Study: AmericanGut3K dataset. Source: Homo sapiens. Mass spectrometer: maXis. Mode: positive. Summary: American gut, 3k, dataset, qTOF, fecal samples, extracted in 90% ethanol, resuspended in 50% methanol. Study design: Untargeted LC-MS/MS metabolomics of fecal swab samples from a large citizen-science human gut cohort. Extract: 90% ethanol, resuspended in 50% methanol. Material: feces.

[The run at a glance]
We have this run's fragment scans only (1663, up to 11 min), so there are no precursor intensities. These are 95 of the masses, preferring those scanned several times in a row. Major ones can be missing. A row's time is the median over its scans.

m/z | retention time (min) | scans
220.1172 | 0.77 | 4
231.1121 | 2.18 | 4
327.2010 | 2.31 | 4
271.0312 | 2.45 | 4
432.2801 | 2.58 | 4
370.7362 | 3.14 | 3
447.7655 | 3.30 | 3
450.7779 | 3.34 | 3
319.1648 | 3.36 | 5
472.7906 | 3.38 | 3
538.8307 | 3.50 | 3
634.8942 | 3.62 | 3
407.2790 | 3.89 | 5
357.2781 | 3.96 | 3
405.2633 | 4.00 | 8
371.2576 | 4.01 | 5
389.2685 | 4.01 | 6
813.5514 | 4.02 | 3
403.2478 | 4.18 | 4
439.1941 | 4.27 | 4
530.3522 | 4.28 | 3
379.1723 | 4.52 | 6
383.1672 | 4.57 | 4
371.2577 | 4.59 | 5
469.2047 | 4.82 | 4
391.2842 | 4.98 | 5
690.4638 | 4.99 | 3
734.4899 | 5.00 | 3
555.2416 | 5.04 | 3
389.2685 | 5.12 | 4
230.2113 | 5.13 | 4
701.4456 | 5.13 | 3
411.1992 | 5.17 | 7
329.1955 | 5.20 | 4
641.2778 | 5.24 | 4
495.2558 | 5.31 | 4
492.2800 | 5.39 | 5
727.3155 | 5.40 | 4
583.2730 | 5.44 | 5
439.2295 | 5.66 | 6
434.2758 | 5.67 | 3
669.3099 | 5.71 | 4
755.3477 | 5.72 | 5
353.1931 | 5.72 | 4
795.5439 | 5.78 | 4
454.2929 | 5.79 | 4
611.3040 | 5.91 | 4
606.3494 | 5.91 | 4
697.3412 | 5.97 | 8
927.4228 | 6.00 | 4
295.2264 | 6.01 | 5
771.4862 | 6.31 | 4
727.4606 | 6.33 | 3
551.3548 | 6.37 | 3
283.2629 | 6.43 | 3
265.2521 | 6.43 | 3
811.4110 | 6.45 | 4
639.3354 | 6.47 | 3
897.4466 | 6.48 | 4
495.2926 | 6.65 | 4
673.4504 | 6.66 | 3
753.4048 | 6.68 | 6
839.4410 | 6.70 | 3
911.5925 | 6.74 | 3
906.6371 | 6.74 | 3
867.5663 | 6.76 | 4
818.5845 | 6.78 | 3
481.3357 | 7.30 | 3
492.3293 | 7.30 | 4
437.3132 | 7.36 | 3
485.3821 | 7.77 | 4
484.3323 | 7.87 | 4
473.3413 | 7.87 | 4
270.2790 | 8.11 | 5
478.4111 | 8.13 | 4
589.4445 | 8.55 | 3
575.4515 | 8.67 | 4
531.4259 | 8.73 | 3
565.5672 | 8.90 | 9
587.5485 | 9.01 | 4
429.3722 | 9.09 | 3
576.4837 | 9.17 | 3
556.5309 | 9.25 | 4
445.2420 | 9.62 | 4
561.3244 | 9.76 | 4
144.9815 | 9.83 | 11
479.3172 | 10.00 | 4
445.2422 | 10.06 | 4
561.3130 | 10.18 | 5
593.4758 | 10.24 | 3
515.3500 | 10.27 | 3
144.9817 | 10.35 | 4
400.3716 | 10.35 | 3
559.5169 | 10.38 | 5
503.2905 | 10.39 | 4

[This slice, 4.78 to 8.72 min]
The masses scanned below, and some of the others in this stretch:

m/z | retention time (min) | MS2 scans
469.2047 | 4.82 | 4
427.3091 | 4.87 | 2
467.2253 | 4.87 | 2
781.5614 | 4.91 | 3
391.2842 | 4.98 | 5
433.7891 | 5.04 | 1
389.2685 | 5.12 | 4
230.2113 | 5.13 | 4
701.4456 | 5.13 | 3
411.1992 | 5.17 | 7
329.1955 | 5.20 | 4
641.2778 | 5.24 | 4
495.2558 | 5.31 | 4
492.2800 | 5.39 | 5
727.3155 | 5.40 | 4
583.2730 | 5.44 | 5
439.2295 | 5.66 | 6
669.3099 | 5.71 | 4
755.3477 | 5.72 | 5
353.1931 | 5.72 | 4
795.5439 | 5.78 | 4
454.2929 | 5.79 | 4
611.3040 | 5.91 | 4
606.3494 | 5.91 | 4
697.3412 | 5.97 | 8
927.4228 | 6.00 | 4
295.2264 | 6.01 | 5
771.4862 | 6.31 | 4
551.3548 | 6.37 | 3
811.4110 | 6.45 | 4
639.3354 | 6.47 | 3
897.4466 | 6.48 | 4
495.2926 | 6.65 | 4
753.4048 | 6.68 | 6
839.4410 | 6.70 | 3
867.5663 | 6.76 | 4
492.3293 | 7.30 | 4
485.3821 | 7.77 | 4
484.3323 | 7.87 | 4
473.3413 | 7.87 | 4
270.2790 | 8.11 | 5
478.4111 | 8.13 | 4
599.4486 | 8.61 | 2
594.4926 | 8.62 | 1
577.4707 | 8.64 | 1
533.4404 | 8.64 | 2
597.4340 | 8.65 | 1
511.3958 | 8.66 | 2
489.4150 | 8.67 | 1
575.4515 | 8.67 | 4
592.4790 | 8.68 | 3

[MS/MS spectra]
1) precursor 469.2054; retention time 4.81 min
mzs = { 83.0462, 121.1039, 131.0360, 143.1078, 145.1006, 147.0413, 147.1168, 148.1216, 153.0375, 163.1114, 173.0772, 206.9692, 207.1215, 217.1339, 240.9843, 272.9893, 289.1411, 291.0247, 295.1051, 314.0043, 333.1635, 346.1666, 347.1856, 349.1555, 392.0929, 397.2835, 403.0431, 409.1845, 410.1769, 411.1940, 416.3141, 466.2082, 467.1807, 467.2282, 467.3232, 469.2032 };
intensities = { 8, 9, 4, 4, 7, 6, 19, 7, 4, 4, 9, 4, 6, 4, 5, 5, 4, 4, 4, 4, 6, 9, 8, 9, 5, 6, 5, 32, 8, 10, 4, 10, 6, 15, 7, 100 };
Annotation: Best ion formula, uncertain: C21H34NaO10+. A better scan would help confirm this.

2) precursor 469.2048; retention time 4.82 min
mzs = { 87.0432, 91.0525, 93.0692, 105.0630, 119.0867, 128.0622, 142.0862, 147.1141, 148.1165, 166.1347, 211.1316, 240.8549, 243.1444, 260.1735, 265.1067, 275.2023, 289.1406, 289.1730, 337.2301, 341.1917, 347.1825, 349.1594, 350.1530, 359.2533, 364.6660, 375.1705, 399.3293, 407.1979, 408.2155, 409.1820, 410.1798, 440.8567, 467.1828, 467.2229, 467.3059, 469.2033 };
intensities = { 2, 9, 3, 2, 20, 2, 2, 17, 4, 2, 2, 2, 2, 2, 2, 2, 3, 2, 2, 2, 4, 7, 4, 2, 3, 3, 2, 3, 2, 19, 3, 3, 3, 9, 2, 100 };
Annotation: Best ion formula, uncertain: C21H34NaO10+. A better scan would help confirm this.

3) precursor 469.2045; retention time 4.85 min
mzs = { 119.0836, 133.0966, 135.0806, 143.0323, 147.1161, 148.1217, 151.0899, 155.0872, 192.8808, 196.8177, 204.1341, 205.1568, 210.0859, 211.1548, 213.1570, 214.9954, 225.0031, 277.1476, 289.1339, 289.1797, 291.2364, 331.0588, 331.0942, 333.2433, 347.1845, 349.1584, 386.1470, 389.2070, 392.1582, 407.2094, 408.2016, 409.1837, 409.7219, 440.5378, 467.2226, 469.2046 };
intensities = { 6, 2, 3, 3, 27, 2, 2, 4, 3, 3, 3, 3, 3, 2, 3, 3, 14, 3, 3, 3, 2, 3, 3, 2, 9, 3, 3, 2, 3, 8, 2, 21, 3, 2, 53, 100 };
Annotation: Best ion formula, uncertain: C21H34NaO10+.

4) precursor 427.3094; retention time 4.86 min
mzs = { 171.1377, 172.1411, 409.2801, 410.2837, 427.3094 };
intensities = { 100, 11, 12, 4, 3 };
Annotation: Ranked ion formulas (unconfirmed): C22H43N4O2S+, score 0.26. Low-mass fragments fit 171.1377 C10H19O2+.

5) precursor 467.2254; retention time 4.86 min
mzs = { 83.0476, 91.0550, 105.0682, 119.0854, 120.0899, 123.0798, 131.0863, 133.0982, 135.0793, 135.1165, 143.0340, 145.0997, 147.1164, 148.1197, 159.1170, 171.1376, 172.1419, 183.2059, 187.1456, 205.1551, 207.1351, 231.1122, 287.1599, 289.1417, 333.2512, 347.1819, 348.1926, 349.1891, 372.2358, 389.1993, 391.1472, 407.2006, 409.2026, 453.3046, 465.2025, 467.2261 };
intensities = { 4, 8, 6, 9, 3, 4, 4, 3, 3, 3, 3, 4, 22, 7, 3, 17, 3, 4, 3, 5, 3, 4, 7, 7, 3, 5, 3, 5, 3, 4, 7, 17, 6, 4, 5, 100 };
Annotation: Low-mass fragments fit 171.1376 C10H19O2+, 147.1164 C11H15+, 135.1165 C10H15+, 135.0793 C9H11O+, 123.0798 C8H11O+, 119.0854 C9H11+.

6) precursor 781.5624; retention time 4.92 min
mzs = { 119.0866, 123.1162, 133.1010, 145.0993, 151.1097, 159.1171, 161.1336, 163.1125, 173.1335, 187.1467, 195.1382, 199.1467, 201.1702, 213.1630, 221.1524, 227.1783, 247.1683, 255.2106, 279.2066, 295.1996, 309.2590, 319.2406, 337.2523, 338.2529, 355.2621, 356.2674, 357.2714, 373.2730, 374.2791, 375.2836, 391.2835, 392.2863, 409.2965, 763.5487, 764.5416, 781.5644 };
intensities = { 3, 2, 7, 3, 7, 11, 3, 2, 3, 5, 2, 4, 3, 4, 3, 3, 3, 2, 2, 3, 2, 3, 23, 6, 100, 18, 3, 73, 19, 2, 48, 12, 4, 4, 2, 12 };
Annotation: Ion formula C48H77O8+; adduct and structure open. Estimated probability 1.00. Class: Steroids and steroid derivatives.
Peaks:
  781.5644 = C48H77O8+ (precursor)
  763.5487 = C48H75O7+ (loss of H2O)
  391.2835 = C24H39O4+
  373.2730 = C24H37O3+
  355.2621 = C24H35O2+
  213.1630 = C16H21+
  187.1467 = C14H19+
  159.1171 = C12H15+
  133.1010 = C10H13+

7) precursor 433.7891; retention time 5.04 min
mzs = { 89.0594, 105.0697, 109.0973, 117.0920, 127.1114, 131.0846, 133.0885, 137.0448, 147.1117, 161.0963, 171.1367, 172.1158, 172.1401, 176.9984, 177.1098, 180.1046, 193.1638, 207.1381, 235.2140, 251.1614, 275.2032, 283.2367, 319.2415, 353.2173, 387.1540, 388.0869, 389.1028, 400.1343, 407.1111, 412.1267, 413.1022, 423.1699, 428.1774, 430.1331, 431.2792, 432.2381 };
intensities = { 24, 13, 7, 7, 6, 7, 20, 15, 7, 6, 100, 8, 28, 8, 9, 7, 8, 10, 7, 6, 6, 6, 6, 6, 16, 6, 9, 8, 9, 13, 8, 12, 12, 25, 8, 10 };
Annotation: Low-mass fragments fit 171.1367 C10H19O2+, 147.1117 C6H15N2O2+, 137.0448 C5H5N4O+, 131.0846 C10H11+, 127.1114 C8H15O+, 105.0697 C8H9+, 89.0594 C4H9O2+.

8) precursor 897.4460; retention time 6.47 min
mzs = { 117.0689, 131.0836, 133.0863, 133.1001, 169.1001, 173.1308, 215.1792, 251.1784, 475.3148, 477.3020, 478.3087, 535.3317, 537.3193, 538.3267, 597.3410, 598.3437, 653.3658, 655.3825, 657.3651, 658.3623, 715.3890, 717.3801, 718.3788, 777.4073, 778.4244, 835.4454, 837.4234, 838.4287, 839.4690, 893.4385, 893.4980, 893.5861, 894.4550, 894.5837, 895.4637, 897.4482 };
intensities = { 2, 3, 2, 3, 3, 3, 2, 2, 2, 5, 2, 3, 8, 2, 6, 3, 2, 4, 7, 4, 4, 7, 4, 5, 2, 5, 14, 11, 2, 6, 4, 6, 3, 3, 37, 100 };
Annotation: Mass differences fit C2H4O2 to 837.4234, C6H12O6 to 717.3801. Low-mass fragments fit 169.1001 C13H13+, 133.1001 C10H13+, 117.0689 C9H9+.

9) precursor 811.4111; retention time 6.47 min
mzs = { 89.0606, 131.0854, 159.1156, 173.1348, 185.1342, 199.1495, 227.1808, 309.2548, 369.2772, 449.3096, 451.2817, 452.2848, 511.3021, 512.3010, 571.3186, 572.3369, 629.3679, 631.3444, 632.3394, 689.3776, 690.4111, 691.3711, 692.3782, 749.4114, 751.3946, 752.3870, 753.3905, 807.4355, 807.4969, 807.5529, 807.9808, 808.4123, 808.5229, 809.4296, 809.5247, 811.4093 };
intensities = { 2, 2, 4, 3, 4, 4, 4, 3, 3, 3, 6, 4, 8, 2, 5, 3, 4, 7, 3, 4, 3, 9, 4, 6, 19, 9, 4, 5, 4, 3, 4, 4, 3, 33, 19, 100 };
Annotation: Best ion formula, uncertain: C41H63O16+. A better scan would help confirm this.

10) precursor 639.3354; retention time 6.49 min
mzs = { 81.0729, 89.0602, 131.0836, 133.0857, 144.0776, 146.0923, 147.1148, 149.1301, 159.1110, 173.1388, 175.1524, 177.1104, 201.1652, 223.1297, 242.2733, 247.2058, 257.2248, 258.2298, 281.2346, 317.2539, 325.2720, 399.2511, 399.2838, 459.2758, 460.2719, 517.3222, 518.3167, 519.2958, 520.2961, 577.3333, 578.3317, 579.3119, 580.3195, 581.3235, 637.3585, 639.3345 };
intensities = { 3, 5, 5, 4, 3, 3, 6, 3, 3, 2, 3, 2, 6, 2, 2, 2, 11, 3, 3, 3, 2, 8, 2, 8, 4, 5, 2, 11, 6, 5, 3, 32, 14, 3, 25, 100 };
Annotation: Best ion formula, uncertain: C31H52NaO12+. A better scan would help confirm this. Estimated probability 0.79.
Peaks:
  639.3345 = C31H52NaO12+ (precursor)
  580.3195 = C29H49NaO10+•
  579.3119 = C29H48NaO10+ (loss of C2H4O2)
  577.3333 = C30H50NaO9+ (loss of CH2O3)
  325.2720 = C20H37O3+
  257.2248 = C19H29+
  223.1297 = C11H20NaO3+
  177.1104 = C8H17O4+
  133.0857 = C6H13O3+
  89.0602 = C4H9O2+

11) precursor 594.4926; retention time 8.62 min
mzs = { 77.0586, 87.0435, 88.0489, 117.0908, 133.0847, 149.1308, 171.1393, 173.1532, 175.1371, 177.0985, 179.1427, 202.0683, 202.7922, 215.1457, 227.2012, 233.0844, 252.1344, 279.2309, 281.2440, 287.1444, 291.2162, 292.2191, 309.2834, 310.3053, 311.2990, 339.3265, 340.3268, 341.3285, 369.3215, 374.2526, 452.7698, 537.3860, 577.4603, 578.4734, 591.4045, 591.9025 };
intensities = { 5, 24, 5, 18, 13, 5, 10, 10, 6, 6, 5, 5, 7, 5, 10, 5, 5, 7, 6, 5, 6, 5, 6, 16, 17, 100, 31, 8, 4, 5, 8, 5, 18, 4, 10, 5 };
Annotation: Best ion formula, uncertain: C32H68NO8+. This ion alone may not settle the call.

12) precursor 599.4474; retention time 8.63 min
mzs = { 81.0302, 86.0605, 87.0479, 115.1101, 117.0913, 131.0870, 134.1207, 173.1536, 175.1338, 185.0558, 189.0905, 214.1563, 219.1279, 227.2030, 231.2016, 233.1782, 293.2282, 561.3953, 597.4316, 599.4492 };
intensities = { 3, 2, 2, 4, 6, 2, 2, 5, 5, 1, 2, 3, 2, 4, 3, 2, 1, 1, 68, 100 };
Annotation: Best ion formula, uncertain: C32H64NaO8+. A better scan would help confirm this.

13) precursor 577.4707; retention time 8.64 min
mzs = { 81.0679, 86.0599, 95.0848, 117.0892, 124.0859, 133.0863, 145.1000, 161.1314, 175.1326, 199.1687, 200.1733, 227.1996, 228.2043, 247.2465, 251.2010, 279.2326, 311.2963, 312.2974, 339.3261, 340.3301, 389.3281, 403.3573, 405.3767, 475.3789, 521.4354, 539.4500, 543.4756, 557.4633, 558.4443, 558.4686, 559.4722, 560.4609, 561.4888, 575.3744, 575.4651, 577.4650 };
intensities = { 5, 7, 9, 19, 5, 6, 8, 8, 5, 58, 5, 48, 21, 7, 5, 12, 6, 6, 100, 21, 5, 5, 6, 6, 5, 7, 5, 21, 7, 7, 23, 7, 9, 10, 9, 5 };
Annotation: Best ion formula, uncertain: C38H61N2O2+. A better scan would help confirm this.

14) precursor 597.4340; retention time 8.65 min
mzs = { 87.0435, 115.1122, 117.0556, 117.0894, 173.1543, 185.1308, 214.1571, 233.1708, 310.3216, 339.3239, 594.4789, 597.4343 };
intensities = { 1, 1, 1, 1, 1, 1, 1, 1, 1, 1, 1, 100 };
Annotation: Best ion formula, uncertain: C32H62NaO8+. This ion alone may not settle the call.

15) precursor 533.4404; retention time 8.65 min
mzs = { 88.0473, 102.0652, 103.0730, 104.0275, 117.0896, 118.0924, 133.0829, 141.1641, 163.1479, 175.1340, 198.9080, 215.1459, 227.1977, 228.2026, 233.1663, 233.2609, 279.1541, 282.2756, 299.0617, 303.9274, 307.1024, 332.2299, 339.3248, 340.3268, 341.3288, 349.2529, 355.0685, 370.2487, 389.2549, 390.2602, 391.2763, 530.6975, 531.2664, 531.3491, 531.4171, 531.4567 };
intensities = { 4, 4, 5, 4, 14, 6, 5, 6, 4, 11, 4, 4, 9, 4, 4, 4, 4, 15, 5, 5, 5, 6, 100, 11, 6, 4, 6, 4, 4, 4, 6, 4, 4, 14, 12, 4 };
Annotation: Ion C30H61O7+, likely [M+H]+ of C30H60O7; structure open. A better scan would help confirm this. Estimated probability 0.92.
Possible structures for C30H60O7 [M+H]+ (probability):
  CCCCCCCCCCCCCCCCCCCC(=O)OCCOCCOCCOCCOCCO (in silico), p=0.18
  not listed, p=0.82
Peaks:
  339.3248 = C22H43O2+
  141.1641 = C10H21+
  117.0896 = C6H13O2+

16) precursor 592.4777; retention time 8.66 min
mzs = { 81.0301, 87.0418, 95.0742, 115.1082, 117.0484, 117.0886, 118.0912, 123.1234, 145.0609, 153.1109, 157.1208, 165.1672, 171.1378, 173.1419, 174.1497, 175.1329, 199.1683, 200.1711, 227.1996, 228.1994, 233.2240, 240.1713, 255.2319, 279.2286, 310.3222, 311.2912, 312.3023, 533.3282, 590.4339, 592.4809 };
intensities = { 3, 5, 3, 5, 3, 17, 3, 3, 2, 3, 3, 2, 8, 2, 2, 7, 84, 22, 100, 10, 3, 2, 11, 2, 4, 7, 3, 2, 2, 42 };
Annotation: Best ion formula, uncertain: C32H66NO8+. This ion alone may not settle the call. Estimated probability 0.74.
Peaks:
  592.4809 = C32H66NO8+ (precursor)
  227.1996 = C14H27O2+
  199.1683 = C12H23O2+
  175.1329 = C9H19O3+
  171.1378 = C10H19O2+

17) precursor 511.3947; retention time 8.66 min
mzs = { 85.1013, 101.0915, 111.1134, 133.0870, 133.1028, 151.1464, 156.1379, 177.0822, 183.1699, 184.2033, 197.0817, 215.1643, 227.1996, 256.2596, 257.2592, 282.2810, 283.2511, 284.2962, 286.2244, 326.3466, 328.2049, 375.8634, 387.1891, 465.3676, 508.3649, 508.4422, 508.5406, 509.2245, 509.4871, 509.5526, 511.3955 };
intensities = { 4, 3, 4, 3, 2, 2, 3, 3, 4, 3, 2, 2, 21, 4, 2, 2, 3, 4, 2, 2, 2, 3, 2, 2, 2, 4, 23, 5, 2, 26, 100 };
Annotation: Best ion formula, uncertain: C28H56NaO6+. A better scan would help confirm this.

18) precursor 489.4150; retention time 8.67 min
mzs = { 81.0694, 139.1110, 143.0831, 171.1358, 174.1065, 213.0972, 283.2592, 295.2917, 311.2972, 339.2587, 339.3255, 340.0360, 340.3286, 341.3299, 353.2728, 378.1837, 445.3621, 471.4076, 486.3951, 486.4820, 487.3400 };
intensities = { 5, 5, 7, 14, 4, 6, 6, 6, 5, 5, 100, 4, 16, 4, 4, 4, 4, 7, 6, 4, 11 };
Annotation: Best ion formula, uncertain: C28H57O6+.

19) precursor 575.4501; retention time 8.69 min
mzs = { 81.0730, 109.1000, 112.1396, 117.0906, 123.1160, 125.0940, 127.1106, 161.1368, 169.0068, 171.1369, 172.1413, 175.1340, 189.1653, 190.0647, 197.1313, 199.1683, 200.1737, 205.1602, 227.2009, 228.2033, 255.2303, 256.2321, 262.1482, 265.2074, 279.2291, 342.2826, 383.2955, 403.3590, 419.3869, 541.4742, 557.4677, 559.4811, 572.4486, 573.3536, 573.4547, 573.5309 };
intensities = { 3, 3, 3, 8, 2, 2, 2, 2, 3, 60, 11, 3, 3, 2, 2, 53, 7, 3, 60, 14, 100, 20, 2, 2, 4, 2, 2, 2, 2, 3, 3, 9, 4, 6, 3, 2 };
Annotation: Ion formula C32H63O8+; adduct and structure open. A better scan would help confirm this. Estimated probability 0.92.
Possible structures for C32H62O8 [M+H]+ (probability):
  CCCCCCCCCCCC(=O)OCCOCCOCCOCCOCCOC(=O)CCCCCCCCC, p=0.10
  not listed, p=0.90
Peaks:
  255.2303 = C16H31O2+
  199.1683 = C12H23O2+
  171.1369 = C10H19O2+
  117.0906 = C6H13O2+

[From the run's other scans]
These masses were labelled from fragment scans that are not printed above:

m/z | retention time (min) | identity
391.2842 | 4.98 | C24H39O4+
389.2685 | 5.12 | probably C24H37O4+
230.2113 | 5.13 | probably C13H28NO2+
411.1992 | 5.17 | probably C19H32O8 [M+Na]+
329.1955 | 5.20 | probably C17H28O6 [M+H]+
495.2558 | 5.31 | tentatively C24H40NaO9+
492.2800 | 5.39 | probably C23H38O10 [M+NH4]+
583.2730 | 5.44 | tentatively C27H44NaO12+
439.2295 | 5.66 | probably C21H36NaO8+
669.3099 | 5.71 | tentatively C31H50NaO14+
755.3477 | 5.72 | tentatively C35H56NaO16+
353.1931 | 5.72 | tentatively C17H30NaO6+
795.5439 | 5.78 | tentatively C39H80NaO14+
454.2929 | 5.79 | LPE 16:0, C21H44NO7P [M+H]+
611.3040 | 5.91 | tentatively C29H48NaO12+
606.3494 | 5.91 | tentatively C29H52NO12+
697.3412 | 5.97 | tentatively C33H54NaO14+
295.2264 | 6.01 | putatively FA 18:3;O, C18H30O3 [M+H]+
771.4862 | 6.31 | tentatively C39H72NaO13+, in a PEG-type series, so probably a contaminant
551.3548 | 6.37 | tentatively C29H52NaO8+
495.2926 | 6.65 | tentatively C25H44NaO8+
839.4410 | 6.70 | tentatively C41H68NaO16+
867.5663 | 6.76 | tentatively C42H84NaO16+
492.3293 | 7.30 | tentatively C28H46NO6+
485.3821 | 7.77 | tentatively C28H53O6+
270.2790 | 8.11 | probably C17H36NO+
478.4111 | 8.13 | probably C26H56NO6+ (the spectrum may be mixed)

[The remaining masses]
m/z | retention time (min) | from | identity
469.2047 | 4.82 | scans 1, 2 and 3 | tentatively C21H34NaO10+
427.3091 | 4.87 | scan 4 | unknown
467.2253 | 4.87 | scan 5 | unknown
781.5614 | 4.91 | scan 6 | C48H77O8+
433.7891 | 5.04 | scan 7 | unknown
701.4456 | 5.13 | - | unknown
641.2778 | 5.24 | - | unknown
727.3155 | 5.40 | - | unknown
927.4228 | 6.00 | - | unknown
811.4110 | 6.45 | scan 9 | tentatively C41H63O16+
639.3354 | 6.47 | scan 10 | tentatively C31H52NaO12+
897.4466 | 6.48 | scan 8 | unknown
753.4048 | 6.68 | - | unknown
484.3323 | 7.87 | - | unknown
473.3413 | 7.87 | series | probably a PEG-type polymer or detergent, in a series 44.026 Da apart in neutral mass
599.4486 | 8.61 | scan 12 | tentatively C32H64NaO8+
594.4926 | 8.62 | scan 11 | tentatively C32H68NO8+
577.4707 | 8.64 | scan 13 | tentatively C38H61N2O2+
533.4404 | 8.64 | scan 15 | probably C30H60O7 [M+H]+
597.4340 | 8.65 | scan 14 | tentatively C32H62NaO8+
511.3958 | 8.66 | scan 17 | tentatively C28H56NaO6+
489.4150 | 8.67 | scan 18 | tentatively C28H57O6+
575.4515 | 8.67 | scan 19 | probably C32H63O8+
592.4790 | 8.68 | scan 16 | tentatively C32H66NO8+